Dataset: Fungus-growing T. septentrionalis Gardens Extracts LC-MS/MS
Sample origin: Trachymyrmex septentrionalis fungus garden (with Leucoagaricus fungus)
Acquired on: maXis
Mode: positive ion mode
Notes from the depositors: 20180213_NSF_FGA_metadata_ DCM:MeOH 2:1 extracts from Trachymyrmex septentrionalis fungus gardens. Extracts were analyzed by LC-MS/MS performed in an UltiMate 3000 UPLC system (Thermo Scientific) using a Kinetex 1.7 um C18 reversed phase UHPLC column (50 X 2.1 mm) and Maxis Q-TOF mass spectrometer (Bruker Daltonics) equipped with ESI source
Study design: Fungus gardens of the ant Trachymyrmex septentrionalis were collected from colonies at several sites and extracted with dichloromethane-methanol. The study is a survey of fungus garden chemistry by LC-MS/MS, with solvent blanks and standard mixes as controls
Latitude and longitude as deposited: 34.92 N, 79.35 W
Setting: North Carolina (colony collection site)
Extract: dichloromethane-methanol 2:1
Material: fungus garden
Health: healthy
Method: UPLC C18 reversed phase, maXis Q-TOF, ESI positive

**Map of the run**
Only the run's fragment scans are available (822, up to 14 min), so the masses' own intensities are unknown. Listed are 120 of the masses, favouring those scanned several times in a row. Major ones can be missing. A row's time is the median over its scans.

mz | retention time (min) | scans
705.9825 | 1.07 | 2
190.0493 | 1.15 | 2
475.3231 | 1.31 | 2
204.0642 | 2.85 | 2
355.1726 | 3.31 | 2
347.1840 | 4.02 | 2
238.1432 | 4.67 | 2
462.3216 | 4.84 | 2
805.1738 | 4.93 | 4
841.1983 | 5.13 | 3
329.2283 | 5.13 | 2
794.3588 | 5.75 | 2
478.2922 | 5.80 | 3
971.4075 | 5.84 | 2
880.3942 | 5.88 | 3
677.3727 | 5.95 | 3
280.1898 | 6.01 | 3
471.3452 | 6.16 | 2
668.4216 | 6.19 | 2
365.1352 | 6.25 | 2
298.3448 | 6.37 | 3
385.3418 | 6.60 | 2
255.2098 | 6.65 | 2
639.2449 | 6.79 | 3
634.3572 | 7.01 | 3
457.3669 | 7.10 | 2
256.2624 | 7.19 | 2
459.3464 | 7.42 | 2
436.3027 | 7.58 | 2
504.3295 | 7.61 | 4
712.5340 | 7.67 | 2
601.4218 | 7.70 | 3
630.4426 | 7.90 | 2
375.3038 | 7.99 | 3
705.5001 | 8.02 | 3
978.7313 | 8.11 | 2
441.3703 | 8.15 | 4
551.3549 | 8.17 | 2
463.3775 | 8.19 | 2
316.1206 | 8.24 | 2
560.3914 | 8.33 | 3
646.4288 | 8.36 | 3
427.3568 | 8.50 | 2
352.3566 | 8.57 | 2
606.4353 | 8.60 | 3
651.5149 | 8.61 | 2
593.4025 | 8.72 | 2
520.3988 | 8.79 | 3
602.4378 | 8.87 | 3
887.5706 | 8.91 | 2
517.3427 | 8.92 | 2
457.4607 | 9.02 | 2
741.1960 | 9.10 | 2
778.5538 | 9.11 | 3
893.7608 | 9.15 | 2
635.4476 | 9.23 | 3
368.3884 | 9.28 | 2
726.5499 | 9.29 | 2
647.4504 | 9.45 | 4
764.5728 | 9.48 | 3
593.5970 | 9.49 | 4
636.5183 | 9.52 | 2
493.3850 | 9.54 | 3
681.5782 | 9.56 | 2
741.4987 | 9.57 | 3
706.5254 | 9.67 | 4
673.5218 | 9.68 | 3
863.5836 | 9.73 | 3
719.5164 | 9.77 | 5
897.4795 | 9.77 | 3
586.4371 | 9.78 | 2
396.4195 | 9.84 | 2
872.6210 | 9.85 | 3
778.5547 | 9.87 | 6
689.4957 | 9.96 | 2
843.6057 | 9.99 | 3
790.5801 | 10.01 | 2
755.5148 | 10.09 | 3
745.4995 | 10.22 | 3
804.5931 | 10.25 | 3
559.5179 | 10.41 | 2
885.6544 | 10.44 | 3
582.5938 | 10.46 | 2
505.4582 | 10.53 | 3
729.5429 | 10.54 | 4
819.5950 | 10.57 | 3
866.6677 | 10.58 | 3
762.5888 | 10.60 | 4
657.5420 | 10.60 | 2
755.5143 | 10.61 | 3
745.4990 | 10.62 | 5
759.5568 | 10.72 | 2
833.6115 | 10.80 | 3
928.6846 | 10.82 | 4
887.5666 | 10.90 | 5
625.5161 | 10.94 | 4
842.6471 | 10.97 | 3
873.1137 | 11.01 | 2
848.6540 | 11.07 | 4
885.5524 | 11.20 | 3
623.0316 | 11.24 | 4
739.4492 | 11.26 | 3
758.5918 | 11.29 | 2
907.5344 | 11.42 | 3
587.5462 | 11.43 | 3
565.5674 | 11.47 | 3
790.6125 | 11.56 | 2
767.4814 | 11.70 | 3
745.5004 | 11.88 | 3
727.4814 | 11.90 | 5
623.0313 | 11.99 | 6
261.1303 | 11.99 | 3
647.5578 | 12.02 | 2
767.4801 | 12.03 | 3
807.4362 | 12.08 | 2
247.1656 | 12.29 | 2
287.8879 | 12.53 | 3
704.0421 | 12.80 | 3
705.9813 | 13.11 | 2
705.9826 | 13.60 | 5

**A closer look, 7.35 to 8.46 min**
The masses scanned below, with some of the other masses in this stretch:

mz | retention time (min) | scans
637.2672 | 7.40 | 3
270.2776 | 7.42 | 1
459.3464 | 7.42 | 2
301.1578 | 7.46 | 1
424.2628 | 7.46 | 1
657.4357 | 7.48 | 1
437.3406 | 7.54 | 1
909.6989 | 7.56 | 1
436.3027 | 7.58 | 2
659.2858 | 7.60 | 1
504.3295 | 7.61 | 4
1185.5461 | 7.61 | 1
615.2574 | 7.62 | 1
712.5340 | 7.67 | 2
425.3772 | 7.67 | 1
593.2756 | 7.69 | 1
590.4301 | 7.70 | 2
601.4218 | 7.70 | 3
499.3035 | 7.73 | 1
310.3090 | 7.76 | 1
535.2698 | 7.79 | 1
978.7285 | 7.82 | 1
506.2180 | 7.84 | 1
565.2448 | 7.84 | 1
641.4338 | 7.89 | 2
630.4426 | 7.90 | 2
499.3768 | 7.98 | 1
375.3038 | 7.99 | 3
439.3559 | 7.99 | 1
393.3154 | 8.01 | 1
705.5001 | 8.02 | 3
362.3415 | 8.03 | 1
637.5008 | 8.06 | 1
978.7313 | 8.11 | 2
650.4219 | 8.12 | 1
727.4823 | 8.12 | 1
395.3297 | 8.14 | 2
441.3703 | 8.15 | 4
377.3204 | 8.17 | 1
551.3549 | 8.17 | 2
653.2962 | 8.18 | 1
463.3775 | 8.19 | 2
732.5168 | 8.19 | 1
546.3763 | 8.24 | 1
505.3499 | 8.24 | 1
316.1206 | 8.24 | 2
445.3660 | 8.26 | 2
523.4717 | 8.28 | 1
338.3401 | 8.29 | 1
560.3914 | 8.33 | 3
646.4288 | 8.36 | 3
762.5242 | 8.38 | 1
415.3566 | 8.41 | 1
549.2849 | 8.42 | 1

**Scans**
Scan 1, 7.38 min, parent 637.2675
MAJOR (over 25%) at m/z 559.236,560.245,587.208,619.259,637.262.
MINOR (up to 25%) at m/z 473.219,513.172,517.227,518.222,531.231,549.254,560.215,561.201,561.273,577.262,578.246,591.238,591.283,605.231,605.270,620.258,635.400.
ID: Losses from the precursor: H2O to 619.259. No confident formula. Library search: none.

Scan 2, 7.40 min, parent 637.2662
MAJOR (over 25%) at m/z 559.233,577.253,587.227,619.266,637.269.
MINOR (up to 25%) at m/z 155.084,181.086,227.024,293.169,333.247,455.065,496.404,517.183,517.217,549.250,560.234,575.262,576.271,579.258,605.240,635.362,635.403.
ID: Losses from the precursor: CH4O to 605.240. No confident formula. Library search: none.

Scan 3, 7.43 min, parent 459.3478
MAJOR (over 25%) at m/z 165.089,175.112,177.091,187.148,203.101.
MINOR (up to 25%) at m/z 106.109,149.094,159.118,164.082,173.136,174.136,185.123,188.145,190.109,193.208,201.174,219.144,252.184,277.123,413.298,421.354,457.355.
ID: Best ion formula, uncertain: C29H47O4+. This scan alone may not settle the call.

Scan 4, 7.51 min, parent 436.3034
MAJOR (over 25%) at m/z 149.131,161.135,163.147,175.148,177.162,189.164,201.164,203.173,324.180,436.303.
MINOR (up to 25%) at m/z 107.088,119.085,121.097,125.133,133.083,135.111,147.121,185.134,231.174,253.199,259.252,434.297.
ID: By mass alone: 125.133 C9H17+, 119.085 C9H11+. No confident formula. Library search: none.

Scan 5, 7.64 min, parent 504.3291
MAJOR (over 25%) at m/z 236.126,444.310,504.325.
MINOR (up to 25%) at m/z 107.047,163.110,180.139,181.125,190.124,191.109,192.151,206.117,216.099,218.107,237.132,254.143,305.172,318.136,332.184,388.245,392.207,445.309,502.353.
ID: Losses from the precursor: C2H4O2 to 444.310. No confident formula. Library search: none.

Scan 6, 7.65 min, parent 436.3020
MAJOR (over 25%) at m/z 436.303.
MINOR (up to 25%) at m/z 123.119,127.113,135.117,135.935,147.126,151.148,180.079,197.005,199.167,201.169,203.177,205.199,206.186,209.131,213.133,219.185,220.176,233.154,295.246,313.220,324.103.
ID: By mass alone: 151.148 C11H19+, 135.117 C10H15+, 127.113 C8H15O+. No confident formula. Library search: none.

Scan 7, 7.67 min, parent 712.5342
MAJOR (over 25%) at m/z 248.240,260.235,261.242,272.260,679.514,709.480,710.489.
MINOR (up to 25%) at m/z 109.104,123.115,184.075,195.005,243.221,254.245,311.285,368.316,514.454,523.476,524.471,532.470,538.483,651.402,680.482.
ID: Best ion formula, uncertain: C40H74NO9+. (p = 0.72).
Assigned peaks: 184.075 C12H10NO+; 261.242 C15H33O3+; 272.260 C16H34NO2+; 368.316 C22H42NO3+; 514.454 C38H58+•; 523.476 C33H63O4+; 524.471 C32H62NO4+; 538.483 C33H64NO4+; 680.482 C39H68O9+•

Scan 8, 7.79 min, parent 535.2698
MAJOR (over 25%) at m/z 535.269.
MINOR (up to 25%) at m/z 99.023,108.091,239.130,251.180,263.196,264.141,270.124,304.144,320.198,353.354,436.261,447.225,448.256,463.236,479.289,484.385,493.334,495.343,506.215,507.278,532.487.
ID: Losses from the precursor: CO to 507.278. No confident formula. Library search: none.

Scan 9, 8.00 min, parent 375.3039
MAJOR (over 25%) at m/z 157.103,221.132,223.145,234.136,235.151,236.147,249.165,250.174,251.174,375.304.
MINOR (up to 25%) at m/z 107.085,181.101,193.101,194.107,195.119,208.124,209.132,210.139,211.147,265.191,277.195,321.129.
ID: Best ion formula, uncertain: C28H39+. Another ion of the same compound would help confirm this. Some main peaks are unassigned, so the spectrum may be mixed.

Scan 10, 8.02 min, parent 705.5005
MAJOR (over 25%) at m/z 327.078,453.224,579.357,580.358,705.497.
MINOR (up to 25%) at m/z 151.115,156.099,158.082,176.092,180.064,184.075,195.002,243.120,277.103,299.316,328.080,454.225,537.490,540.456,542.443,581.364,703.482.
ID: No confident formula. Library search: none.

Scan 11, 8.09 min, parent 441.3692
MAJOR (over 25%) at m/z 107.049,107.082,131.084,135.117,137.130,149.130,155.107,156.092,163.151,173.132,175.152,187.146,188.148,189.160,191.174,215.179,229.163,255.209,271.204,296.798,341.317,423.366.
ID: Best ion formula, uncertain: C30H49O2+. This scan alone may not settle the call.

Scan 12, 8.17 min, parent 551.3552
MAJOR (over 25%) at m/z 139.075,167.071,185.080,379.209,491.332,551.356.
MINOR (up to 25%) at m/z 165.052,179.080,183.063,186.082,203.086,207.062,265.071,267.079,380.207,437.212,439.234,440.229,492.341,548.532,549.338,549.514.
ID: Likely formula C29H52O8 ([M+Na]+, ion C29H52NaO8+). (p = 0.82).
Assigned peaks: 139.075 C8H11O2+; 165.052 C7H10NaO3+; 167.071 C9H11O3+; 183.063 C7H12NaO4+; 185.080 C9H13O4+; 203.086 C16H11+; 207.062 C9H12NaO4+; 379.209 C19H32NaO6+; 437.212 C21H34NaO8+; 439.234 C21H36NaO8+; 491.332 C27H48NaO6+ (C2H4O2 lost); 551.356 precursor

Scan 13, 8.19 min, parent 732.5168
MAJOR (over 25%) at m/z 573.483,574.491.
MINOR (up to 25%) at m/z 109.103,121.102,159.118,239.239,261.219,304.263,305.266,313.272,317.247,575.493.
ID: Best ion formula, uncertain: C39H75NO9P+. (p = 0.61).
Assigned peaks: 239.239 C16H31O+; 313.272 C19H37O3+; 317.247 C21H33O2+

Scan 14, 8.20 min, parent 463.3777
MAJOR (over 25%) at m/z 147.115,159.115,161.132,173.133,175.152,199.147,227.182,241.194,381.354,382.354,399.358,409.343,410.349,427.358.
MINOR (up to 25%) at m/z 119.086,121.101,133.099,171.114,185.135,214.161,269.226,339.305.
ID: The ion is C29H51O4+. Some main peaks are unassigned, so the spectrum may be mixed.

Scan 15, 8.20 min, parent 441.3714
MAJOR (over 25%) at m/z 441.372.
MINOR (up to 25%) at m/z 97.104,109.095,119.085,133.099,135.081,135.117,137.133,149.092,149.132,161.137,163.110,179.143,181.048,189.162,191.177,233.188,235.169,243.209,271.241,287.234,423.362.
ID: Likely formula C30H48O2 ([M+H]+, ion C30H49O2+).

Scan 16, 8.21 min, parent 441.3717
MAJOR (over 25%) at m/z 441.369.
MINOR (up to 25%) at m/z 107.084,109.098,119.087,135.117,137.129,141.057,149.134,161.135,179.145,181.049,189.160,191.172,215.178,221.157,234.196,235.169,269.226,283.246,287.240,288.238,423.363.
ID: The ion is C30H49O2+. This scan alone may not settle the call.

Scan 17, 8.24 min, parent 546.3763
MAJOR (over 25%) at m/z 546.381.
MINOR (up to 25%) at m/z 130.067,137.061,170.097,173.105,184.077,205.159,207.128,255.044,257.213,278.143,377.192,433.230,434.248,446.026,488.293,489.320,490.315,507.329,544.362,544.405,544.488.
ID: Losses from the precursor: C4H8 to 490.315. By mass alone: 170.097 C12H12N+, 137.061 C8H9O2+. No confident formula. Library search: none.

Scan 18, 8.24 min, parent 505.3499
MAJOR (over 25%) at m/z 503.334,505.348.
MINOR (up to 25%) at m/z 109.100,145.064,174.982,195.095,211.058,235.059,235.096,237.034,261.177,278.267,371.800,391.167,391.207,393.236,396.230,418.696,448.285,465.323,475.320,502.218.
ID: Best ion formula, uncertain: C28H50NaO6+.

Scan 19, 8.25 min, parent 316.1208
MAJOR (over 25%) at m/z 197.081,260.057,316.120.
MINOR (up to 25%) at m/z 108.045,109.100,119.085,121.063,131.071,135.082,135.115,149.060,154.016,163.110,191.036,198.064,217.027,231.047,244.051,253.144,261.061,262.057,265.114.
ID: Likely Bumetrizole, Cc1cc(-n2nc3ccc(Cl)cc3n2)c(O)c(C(C)(C)C)c1 (C17H18ClN3O, [M+H]+). (p = 0.83).
Chance of each structure for C17H18ClN3O [M+H]+: Bumetrizole, Cc1cc(-n2nc3ccc(Cl)cc3n2)c(O)c(C(C)(C)C)c1, p=0.83; none of these, p=0.17
Assigned peaks: 108.045 C6H6NO+; 109.100 C8H13+; 119.085 C9H11+; 154.016 C6H5ClN3+ (*n1nc2ccc(Cl)cc2n1); 191.036 C10H8ClN2+; 244.051 C14H11ClNO+ (C3H8N2 lost); 260.057 C13H11ClN3O+ (*c1cc(C)cc(-n2nc3ccc(Cl)cc3n2)c1O); 316.120 precursor

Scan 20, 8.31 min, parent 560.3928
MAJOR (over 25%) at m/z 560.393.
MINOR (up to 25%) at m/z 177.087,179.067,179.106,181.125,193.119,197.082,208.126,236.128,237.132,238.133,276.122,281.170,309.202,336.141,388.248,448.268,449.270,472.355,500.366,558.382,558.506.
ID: Likely formula C31H55NO6 ([M+Na]+, ion C31H55NNaO6+). This scan alone may not settle the call. (p = 0.74).
Assigned peaks: 177.087 C9H14NaO2+; 179.067 C8H12NaO3+; 179.106 C11H15O2+; 193.119 C10H18NaO2+; 197.082 C10H13O4+; 208.126 C16H16+•; 309.202 C16H30NaO4+; 336.141 C15H23NNaO6+; 388.248 C21H35NNaO4+; 448.268 C23H39NNaO6+; 560.393 precursor

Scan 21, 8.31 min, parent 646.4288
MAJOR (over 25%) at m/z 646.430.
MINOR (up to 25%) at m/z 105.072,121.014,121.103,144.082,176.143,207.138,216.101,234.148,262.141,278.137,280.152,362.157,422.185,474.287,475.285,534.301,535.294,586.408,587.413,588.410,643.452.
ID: Losses from the precursor: C2H4O2 to 586.408. By mass alone: 144.082 C10H10N+, 121.103 C9H13+. No confident formula. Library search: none.

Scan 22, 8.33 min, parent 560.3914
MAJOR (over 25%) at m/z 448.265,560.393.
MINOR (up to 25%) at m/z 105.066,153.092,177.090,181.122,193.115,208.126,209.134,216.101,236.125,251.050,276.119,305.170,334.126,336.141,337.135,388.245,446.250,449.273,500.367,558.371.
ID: Likely formula C31H55NO6 ([M+Na]+, ion C31H55NNaO6+). This scan alone may not settle the call. (p = 0.78).
Assigned peaks: 153.092 C9H13O2+; 177.090 C11H13O2+; 181.122 C11H17O2+; 208.126 C16H16+•; 209.134 C16H17+; 236.125 C11H19NNaO3+; 276.119 C13H19NNaO4+; 334.126 C15H21NNaO6+; 336.141 C15H23NNaO6+; 388.245 C21H35NNaO4+; 446.250 C23H37NNaO6+; 448.265 C23H39NNaO6+; 449.273 C23H40NNaO6+•; 560.393 precursor

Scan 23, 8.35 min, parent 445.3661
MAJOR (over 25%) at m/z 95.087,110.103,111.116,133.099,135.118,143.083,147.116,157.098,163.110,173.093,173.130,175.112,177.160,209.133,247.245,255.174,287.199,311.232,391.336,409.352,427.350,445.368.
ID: Best ion formula, uncertain: C29H49O3+. Some main peaks are unassigned, so the spectrum may be mixed.

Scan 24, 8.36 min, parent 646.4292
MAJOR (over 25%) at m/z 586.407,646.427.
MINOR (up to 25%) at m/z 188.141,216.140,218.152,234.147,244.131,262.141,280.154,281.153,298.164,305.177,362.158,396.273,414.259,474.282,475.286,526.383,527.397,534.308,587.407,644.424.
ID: Best ion formula, uncertain: C35H61NNaO8+. (p = 0.69).
Assigned peaks: 188.141 C11H19NNa+; 216.140 C14H18NO+; 218.152 C12H21NNaO+; 244.131 C13H19NNaO2+; 262.141 C13H21NNaO3+; 305.177 C18H25O4+; 362.158 C17H25NNaO6+; 474.282 C25H41NNaO6+; 534.308 C27H45NNaO8+; 586.407 C33H57NNaO6+ (C2H4O2 lost)

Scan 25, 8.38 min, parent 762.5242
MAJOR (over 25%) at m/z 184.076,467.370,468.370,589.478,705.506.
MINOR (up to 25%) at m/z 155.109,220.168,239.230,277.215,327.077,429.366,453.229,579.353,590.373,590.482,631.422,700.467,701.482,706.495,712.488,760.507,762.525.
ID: No confident formula. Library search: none.

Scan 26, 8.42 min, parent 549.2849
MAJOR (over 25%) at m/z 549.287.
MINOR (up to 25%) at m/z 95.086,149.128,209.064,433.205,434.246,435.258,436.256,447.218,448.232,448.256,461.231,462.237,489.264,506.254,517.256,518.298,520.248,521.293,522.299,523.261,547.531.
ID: Losses from the precursor: CO to 521.293. By mass alone: 95.086 C7H11+. No confident formula. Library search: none.

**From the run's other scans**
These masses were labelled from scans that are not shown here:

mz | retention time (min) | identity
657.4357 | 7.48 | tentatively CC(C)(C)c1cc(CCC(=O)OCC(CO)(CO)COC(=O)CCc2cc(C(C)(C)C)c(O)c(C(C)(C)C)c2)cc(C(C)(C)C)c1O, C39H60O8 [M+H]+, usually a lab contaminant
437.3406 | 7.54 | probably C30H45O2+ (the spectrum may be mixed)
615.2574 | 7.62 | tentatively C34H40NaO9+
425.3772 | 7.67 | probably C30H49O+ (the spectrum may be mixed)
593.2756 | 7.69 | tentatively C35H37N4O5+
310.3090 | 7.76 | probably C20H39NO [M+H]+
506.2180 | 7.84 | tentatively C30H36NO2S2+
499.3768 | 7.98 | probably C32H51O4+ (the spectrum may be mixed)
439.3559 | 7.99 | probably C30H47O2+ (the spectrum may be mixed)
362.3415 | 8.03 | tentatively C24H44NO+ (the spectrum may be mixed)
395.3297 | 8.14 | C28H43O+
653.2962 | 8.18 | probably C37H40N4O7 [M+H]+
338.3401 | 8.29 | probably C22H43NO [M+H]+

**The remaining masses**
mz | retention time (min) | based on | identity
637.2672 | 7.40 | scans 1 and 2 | unlabelled
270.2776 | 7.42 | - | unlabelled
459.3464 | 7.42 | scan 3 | tentatively C29H47O4+
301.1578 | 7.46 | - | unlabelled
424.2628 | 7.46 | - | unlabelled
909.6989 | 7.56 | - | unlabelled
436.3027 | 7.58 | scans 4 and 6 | unlabelled
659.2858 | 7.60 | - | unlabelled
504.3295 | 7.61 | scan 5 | unlabelled
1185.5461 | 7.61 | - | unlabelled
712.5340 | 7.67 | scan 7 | tentatively C40H74NO9+
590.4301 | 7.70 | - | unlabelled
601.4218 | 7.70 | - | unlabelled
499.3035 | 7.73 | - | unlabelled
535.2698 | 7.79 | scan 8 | unlabelled
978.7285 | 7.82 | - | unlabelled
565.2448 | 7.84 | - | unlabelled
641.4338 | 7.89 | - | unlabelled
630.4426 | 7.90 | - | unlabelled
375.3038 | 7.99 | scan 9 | tentatively C28H39+ (the spectrum may be mixed)
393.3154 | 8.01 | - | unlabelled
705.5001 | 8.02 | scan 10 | unlabelled
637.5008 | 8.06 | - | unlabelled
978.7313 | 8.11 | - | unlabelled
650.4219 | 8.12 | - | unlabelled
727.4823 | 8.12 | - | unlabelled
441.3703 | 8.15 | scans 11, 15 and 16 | probably C30H48O2 [M+H]+
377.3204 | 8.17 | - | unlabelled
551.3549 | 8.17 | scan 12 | probably C29H52O8 [M+Na]+
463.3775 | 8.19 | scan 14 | probably C29H51O4+ (the spectrum may be mixed)
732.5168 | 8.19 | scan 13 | tentatively C39H75NO9P+
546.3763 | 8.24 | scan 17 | unlabelled
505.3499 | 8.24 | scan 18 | tentatively C28H50NaO6+
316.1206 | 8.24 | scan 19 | likely Bumetrizole, C17H18ClN3O [M+H]+, usually a lab contaminant
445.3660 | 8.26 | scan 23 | tentatively C29H49O3+ (the spectrum may be mixed)
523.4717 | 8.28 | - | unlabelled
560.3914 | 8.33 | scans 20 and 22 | probably C31H55NO6 [M+Na]+
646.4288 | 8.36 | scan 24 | tentatively C35H61NNaO8+
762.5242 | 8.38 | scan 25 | unlabelled
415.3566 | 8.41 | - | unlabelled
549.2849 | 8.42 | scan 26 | unlabelled